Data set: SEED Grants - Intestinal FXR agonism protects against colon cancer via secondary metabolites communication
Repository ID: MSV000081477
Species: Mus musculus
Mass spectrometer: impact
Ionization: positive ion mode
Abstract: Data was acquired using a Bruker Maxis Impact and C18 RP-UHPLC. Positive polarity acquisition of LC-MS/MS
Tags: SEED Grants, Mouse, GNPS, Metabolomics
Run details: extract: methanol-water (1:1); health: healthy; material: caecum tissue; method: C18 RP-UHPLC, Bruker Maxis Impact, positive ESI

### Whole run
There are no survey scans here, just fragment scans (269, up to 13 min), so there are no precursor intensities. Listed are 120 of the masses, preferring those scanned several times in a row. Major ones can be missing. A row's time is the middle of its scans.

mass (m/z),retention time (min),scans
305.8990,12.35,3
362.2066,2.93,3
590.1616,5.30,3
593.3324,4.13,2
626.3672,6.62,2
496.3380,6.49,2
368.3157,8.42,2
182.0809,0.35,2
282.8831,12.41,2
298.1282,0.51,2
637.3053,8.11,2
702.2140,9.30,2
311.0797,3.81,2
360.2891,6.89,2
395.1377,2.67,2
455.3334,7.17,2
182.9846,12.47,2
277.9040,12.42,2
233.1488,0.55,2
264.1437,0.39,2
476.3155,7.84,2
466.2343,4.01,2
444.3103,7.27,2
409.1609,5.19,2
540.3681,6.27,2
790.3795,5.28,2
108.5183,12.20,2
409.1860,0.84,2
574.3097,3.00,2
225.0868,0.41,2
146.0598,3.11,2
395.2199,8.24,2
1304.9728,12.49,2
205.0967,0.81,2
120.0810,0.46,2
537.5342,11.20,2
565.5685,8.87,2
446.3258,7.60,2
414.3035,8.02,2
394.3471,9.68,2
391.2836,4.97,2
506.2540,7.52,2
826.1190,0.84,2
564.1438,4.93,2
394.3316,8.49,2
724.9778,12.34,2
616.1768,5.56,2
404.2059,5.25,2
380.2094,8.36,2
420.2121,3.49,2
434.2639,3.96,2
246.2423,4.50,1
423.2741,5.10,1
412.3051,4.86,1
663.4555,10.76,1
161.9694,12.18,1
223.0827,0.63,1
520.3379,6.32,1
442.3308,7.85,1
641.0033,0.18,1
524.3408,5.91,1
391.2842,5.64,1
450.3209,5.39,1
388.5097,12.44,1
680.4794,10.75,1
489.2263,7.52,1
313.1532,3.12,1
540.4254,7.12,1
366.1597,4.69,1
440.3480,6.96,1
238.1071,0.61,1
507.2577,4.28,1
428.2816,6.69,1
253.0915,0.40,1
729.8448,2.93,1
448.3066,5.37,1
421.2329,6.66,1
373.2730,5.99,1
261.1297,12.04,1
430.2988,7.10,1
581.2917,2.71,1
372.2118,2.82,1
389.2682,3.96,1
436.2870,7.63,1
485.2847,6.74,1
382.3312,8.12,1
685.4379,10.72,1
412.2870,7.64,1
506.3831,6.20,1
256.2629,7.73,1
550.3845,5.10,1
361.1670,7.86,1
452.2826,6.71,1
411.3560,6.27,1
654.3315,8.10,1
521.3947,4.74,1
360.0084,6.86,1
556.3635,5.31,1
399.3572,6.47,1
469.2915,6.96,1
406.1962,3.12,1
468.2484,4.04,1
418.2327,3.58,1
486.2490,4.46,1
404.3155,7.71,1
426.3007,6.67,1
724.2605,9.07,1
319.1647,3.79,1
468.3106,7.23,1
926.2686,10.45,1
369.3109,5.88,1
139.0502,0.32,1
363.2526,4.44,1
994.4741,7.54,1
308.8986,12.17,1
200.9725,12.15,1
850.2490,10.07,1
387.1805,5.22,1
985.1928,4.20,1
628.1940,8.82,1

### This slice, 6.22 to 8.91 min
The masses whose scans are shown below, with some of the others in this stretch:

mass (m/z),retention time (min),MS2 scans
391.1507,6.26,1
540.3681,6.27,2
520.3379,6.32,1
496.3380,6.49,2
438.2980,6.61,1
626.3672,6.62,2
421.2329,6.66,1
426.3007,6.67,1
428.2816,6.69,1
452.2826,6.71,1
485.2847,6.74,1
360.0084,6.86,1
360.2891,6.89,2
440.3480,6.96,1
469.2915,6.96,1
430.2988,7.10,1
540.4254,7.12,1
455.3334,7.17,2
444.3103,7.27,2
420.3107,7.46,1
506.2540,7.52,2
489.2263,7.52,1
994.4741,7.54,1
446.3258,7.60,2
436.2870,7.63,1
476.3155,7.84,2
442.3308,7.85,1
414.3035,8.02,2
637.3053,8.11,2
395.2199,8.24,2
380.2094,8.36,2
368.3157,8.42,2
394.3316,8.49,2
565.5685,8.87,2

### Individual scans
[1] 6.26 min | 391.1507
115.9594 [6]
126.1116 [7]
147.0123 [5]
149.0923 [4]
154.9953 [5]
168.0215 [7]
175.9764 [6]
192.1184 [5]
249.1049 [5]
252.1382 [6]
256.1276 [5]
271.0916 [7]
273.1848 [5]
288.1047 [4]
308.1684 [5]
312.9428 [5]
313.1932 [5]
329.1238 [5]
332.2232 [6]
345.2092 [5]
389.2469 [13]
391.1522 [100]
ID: Tentative composition C22H24NaO5+. This ion alone may not settle the call.

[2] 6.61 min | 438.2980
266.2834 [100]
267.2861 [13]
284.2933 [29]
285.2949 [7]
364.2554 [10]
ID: Probably LPE O-16:1, C21H44NO6P, as [M+H]+. A better scan would help confirm this. Estimated probability 0.71.
Peaks: 266.2834 C18H36N+

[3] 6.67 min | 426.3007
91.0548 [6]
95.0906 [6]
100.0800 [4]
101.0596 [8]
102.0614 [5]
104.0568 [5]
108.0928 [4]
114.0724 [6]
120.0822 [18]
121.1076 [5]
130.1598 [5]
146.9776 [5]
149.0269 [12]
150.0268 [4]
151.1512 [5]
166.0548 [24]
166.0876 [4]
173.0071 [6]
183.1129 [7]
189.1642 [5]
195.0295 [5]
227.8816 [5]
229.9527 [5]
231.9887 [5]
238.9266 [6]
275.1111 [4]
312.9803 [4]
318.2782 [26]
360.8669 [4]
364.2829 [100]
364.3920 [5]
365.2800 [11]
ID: The ion is C27H40NO3+. A better scan would help confirm this.

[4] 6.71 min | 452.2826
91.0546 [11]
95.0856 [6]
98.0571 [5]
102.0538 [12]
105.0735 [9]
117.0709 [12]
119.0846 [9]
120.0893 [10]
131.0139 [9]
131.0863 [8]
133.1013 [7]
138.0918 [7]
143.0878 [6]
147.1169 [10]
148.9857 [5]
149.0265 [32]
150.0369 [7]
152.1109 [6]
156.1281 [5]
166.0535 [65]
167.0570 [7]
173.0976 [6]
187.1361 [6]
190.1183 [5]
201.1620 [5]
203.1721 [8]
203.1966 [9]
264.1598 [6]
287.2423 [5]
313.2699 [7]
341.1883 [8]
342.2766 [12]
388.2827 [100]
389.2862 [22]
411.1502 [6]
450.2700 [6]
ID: Tentative composition C25H42NO4S+.

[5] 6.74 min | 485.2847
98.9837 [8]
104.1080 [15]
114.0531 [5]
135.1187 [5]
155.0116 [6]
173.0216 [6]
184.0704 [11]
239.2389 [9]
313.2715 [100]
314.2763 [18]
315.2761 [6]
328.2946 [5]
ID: The ion is C22H46O9P+. A better scan would help confirm this.

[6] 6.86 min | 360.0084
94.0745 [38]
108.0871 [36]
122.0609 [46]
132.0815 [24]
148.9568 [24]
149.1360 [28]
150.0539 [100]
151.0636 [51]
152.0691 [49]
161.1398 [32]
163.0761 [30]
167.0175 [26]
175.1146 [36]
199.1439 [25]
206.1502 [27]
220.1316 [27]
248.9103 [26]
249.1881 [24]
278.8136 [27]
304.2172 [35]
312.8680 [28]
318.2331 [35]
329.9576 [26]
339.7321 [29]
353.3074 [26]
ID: By mass alone: 132.0815 C9H10N+.

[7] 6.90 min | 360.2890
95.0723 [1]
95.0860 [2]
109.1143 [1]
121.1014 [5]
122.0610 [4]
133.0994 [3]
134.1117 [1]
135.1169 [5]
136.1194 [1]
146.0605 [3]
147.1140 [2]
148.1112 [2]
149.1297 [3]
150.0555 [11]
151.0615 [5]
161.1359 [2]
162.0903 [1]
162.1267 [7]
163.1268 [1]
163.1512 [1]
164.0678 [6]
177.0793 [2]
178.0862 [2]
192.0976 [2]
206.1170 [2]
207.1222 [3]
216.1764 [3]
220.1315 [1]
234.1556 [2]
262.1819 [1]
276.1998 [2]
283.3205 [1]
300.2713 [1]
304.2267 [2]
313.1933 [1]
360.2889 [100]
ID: Tentative composition C23H38NO2+.

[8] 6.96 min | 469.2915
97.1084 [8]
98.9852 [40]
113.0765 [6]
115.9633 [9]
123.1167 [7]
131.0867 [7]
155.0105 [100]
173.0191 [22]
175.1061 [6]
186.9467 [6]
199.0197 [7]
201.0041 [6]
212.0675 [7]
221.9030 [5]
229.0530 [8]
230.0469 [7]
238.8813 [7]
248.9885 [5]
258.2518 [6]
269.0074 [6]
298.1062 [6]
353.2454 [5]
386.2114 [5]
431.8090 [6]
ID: Tentatively the lipid LPG O-16:1 (C22H45O8P, [M+H]+). A better scan would help confirm this. Estimated probability 0.55.
Peaks: 353.2454 C17H38O5P+ | 155.0105 C3H8O5P+ | 123.1167 C9H15+ | 98.9852 H4O4P+

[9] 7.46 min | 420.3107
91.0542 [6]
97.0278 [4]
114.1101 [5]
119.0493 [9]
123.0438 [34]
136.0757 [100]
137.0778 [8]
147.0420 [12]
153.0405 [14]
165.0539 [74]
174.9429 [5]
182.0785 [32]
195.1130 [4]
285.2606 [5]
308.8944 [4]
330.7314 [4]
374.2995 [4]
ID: Likely Tyr-C16:0, CCCCCCCCCCCCCCCC(=O)NC(Cc1ccc(O)cc1)C(=O)O or a close isomer (C25H41NO4, [M+H]+). Estimated probability 0.71. Likely class: Carboxylic acids and derivatives. A better scan would help confirm this.
Chance of each structure for C25H41NO4 [M+H]+: 0.36 Tyr-C16:0, CCCCCCCCCCCCCCCC(=O)NC(Cc1ccc(O)cc1)C(=O)O | 0.03 ethyl 3-(4-hydroxyphenyl)-2-(tetradecanoylamino)propanoate, CCCCCCCCCCCCCC(=O)NC(Cc1ccc(O)cc1)C(=O)OCC | 0.61 something else
Peaks: 165.0539 C9H9O3+ | 136.0757 C8H10NO+ | 123.0438 C7H7O2+ | 119.0493 C8H7O+ | 97.0278 C5H5O2+ | 91.0542 C7H7+

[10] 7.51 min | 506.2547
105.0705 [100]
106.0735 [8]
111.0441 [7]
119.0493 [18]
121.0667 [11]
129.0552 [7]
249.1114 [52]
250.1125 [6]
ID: [M+NH4]+ of C30H32O6; a weak lead is Cc1ccc(C2OCC(C3OC(c4ccc(C)cc4)OC4COC(c5ccc(C)cc5)OC43)O2)cc1 or something close to it. Estimated probability 0.51.
Chance of each structure for C30H32O6 [M+NH4]+: 0.19 Cc1ccc(C2OCC(C3OC(c4ccc(C)cc4)OC4COC(c5ccc(C)cc5)OC43)O2)cc1 | 0.81 something else
Peaks: 249.1114 C14H17O4+ | 129.0552 C6H9O3+ | 119.0493 C8H7O+ | 111.0441 C6H7O2+ | 105.0705 C8H9+

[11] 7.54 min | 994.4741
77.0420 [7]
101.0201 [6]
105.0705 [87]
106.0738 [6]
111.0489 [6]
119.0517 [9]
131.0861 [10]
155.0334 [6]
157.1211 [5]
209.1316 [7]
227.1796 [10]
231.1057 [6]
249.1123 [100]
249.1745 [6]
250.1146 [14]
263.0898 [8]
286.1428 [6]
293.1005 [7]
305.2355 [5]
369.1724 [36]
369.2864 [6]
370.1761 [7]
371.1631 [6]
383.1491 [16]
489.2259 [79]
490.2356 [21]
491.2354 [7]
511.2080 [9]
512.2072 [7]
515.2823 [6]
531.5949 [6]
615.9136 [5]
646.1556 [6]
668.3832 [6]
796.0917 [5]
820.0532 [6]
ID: Appears at about the same time as scan 10, and together they fit one molecule, C30H32O6, as [M+NH4]+ there and [2M+NH4]+ here. The ion is then C60H68NO12+.
Peaks: 512.2072 C31H30NO6+ | 511.2080 C39H27O+ | 491.2354 C37H31O+ | 489.2259 C30H33O6+ | 383.1491 C22H23O6+ | 371.1631 C25H23O3+ | 369.1724 C25H23NO2+• | 286.1428 C17H20NO3+ | 249.1123 C14H17O4+ | 227.1796 C17H23+ | 209.1316 C16H17+ | 155.0334 C7H7O4+ | 131.0861 C10H11+ | 105.0705 C8H9+

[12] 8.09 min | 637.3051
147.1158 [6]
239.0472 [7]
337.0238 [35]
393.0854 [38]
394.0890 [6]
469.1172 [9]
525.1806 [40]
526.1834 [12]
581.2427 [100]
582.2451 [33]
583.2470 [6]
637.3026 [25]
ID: Tentative composition C33H51O8P2+. Estimated probability 0.58.
Chance of each structure for C33H50O8P2 [M+H]+: 0.47 CC(C)(C)c1ccc(OP2(=O)OCC3(CO2)COP(=O)(Oc2ccc(C(C)(C)C)cc2C(C)(C)C)OC3)c(C(C)(C)C)c1 | 0.53 something else
Peaks: 637.3026 precursor | 581.2427 C29H43O8P2+ | 525.1806 C25H35O8P2+ | 469.1172 C21H27O8P2+ | 393.0854 C15H23O8P2+ | 337.0238 C11H15O8P2+ | 239.0472 C11H12O4P+

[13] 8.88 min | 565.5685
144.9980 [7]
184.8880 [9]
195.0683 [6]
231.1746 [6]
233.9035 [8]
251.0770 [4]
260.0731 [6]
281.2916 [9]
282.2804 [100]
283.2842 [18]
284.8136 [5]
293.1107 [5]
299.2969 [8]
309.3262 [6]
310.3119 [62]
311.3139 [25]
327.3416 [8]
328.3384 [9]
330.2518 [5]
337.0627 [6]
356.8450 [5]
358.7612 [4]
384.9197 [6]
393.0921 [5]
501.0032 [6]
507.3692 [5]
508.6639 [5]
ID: [M+H]+ of C36H72N2O2; a weak lead is N-[2-(hexadecanoylamino)ethyl]octadecanamide, CCCCCCCCCCCCCCCCCC(=O)NCCNC(=O)CCCCCCCCCCCCCCC or something close to it. A better scan would help confirm this. Estimated probability 0.62.
Peaks: 310.3119 C20H40NO+ | 309.3262 C20H41N2+ | 282.2804 C18H36NO+ | 231.1746 C16H23O+

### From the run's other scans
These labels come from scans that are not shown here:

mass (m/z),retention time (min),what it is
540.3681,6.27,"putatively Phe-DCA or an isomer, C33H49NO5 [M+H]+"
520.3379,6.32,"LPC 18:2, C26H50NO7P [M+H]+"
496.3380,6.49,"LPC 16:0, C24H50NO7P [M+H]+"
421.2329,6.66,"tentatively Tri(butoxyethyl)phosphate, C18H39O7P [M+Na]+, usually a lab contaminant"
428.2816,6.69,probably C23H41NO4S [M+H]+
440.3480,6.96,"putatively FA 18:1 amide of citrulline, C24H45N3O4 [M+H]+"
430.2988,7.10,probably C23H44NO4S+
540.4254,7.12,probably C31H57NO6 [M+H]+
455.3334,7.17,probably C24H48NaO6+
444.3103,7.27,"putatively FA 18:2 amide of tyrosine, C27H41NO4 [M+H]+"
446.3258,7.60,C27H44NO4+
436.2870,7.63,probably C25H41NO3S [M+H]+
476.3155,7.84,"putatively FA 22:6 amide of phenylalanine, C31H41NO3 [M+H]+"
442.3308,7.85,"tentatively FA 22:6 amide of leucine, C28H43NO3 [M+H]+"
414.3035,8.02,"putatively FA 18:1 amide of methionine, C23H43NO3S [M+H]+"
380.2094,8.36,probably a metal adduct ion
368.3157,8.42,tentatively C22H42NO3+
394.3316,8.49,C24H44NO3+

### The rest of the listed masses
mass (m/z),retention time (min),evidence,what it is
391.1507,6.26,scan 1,tentatively C22H24NaO5+
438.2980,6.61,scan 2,"likely LPE O-16:1, C21H44NO6P [M+H]+"
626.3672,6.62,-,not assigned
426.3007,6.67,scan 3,probably C27H40NO3+
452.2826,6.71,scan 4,tentatively C25H42NO4S+
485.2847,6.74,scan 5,probably C22H46O9P+
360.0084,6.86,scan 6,not assigned
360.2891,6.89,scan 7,tentatively C23H38NO2+
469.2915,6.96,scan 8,"tentatively LPG O-16:1, C22H45O8P [M+H]+"
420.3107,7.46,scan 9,"likely Tyr-C16:0 or an isomer, C25H41NO4 [M+H]+"
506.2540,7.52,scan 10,"tentatively Cc1ccc(C2OCC(C3OC(c4ccc(C)cc4)OC4COC(c5ccc(C)cc5)OC43)O2)cc1 or an isomer, C30H32O6 [M+NH4]+, usually a lab contaminant"
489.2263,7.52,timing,"probably [M+H]+ of the molecule that gives 506.2540 (C30H32O6), usually a lab contaminant"
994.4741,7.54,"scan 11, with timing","probably [2M+NH4]+ of the molecule that gives 506.2540 (C30H32O6), usually a lab contaminant"
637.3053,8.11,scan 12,tentatively C33H51O8P2+
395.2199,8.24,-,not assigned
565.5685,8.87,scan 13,"tentatively N-[2-(hexadecanoylamino)ethyl]octadecanamide or an isomer, C36H72N2O2 [M+H]+, usually a lab contaminant"

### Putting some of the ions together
- At 7.52 min, 3 masses probably come from one molecule, tentatively Cc1ccc(C2OCC(C3OC(c4ccc(C)cc4)OC4COC(c5ccc(C)cc5)OC43)O2)cc1 or an isomer (C30H32O6), usually a lab contaminant: 506.2540 [M+NH4]+, 489.2263 [M+H]+ and 994.4741 [2M+NH4]+.